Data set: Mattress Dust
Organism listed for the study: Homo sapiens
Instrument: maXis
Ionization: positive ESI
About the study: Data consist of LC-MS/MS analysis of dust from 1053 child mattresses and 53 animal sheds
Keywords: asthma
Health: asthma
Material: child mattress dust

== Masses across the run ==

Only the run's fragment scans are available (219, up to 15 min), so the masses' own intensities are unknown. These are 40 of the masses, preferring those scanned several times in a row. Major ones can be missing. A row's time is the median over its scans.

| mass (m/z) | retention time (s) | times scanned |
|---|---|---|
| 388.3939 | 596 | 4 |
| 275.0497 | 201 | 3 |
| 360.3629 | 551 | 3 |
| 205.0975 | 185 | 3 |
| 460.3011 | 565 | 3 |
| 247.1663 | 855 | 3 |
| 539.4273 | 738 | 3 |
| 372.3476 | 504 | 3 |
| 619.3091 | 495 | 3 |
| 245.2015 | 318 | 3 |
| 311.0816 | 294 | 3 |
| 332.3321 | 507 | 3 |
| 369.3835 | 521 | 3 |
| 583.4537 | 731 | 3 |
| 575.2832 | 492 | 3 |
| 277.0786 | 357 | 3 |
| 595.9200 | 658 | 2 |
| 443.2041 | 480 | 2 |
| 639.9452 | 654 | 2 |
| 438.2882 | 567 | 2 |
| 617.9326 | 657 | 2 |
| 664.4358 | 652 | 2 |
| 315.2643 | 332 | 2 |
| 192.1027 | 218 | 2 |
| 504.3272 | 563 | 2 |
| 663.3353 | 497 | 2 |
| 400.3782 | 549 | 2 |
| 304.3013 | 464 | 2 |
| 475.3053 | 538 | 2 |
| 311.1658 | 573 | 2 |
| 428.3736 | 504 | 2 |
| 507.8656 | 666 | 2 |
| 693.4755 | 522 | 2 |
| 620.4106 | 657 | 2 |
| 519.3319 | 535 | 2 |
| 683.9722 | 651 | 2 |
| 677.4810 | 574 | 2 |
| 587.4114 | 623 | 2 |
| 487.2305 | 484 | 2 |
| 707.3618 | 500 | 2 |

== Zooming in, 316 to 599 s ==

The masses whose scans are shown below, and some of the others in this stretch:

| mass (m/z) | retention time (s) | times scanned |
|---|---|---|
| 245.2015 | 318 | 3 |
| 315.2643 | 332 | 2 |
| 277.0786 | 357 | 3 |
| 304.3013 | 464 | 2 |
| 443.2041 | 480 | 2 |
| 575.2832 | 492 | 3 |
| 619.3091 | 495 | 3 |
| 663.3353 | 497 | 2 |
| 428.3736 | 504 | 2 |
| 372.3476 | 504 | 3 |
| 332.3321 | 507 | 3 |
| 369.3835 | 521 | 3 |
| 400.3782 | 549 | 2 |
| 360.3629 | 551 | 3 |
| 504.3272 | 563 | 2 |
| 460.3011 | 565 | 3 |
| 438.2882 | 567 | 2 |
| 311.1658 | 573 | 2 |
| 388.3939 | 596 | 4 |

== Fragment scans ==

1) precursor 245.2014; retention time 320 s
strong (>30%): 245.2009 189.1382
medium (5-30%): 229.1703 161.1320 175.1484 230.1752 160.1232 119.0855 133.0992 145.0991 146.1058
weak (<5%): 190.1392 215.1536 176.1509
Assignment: Best structure, with high confidence: Xylometazoline, Cc1cc(C(C)(C)C)cc(C)c1CC1=NCCN1 (C16H24N2, [M+H]+). Estimated probability 1.00. Likely class: Benzene and substituted derivatives.
Chance of each structure for C16H24N2 [M+H]+:
Xylometazoline, Cc1cc(C(C)(C)C)cc(C)c1CC1=NCCN1: 100%
other: 0%
Fragment ions:
119.0855 = C9H11+ (C7H14N2 lost)
133.0992 = C10H13+ (C6H12N2 lost)
161.1320 = C12H17+ (C4H8N2 lost)
175.1484 = C13H19+ (C3H6N2 lost)
189.1382 = C12H17N2+ (C4H8 lost)
215.1536 = C14H19N2+ (C2H6 lost)
229.1703 = C15H21N2+ (CH4 lost)
245.2009 = C16H25N2+ (precursor)

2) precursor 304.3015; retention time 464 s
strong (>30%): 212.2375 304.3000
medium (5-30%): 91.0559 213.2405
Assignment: [M]+ of C21H38N: Benzododecinium, CCCCCCCCCCCC[N+](C)(C)Cc1ccccc1, or an isomer much like it. Estimated probability 0.97. Likely class: Benzene and substituted derivatives.
Fragment ions:
91.0559 = C7H7+
212.2375 = C14H30N+ (C7H8 lost)
304.3000 = C21H38N+ (precursor)

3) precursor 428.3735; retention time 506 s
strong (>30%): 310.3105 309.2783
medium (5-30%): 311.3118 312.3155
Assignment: Composition C25H50NO4+; not identified further. Estimated probability 0.99.
Chance of each structure for C25H50NO4 [M]+:
CCCCCCCCC=CCCCCCCCC(=O)OCC[N+](C)(CCO)CCO: 19%
other: 81%
Fragment ions:
309.2783 = C20H37O2+ (C5H13NO2 lost)
310.3105 = C20H40NO+ (C5H10O3 lost)

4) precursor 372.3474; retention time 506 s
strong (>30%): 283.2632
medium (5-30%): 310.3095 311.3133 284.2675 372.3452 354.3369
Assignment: Likely formula C22H45NO3 ([M+H]+, ion C22H46NO3+). Estimated probability 0.82.
Chance of each structure for C22H46NO3 [M]+:
2-hexadecanoyloxyethyl-(2-hydroxyethyl)-dimethylazanium, CCCCCCCCCCCCCCCC(=O)OCC[N+](C)(C)CCO: 11%
other: 89%
Fragment ions:
283.2632 = C18H35O2+ (C4H11NO lost)
310.3095 = C20H40NO+ (C2H6O2 lost)
354.3369 = C22H44NO2+ (H2O lost)
372.3452 = C22H46NO3+ (precursor)

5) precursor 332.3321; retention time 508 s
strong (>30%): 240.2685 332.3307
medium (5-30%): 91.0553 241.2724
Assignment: [M]+ of C23H42N: Benzyl-dimethyl-tetradecylammonium, CCCCCCCCCCCCCC[N+](C)(C)Cc1ccccc1, or an isomer much like it. Estimated probability 0.97. Likely class: Benzene and substituted derivatives.
Fragment ions:
91.0553 = C7H7+
240.2685 = C16H34N+ (C7H8 lost)
332.3307 = C23H42N+ (precursor)

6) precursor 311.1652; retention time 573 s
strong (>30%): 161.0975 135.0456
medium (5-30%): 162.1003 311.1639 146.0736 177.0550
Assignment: [M+H]+ of Avobenzone (C20H22O3); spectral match. COc1ccc(C(=O)CC(=O)c2ccc(C(C)(C)C)cc2)cc1. Compound class: Phenylpropanoids and polyketides > Linear 1,3-diarylpropanoids.
Fragment ions:
135.0456 = C8H7O2+ methylenedioxybenzyl or methoxybenzoyl
161.0975 = C11H13O+ (C9H10O2 lost)
177.0550 = C10H9O3+ (C10H14 lost)
311.1639 = C20H23O3+ (precursor)

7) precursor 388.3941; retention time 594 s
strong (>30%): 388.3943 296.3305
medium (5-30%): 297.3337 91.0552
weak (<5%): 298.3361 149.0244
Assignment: [M]+ of C27H50N: N-Benzyldimethylstearyl ammonium, CCCCCCCCCCCCCCCCCC[N+](C)(C)Cc1ccccc1, or an isomer much like it. Estimated probability 0.94. Likely class: Benzene and substituted derivatives.
Fragment ions:
91.0552 = C7H7+
296.3305 = C20H42N+ (C7H8 lost)
388.3943 = C27H50N+ (precursor)

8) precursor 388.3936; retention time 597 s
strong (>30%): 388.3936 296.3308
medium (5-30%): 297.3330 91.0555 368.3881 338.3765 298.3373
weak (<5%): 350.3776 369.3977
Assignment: [M]+ of C27H50N: N-Benzyldimethylstearyl ammonium, CCCCCCCCCCCCCCCCCC[N+](C)(C)Cc1ccccc1, or an isomer much like it. Estimated probability 0.98. Likely class: Benzene and substituted derivatives.
Fragment ions:
91.0555 = C7H7+
296.3308 = C20H42N+ (C7H8 lost)
338.3765 = C23H48N+ (C4H2 lost)
350.3776 = C24H48N+ (C3H2 lost)
388.3936 = C27H50N+ (precursor)

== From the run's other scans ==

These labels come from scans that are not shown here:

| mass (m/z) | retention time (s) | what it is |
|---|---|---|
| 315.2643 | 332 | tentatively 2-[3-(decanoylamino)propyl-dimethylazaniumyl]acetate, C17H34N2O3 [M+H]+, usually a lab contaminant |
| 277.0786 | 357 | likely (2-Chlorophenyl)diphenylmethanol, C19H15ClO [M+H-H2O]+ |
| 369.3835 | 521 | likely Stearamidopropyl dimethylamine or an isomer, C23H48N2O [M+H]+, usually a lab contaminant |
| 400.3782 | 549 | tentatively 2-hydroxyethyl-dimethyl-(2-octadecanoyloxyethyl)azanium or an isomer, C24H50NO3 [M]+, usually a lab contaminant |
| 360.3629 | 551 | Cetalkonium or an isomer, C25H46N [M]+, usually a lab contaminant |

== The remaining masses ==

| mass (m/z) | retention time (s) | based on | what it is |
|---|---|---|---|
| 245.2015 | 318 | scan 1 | Xylometazoline, C16H24N2 [M+H]+ |
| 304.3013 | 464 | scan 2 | Benzododecinium or an isomer, C21H38N [M]+, usually a lab contaminant |
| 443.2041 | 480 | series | probably a PEG-type polymer or detergent, one of a series 44.026 Da apart in neutral mass |
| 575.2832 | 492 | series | probably a PEG-type polymer or detergent, one of a series 44.026 Da apart in neutral mass |
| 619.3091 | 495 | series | probably a PEG-type polymer or detergent, one of a series 44.026 Da apart in neutral mass |
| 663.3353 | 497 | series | probably a PEG-type polymer or detergent, one of a series 44.026 Da apart in neutral mass |
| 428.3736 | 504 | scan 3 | C25H50NO4+ |
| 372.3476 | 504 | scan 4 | probably C22H45NO3 [M+H]+ |
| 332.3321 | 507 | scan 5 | Benzyl-dimethyl-tetradecylammonium or an isomer, C23H42N [M]+, usually a lab contaminant |
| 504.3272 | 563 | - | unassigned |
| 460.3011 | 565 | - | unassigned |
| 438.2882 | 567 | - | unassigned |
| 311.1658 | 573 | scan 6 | putatively Avobenzone, C20H22O3 [M+H]+ |
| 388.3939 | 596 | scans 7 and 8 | N-Benzyldimethylstearyl ammonium or an isomer, C27H50N [M]+, usually a lab contaminant |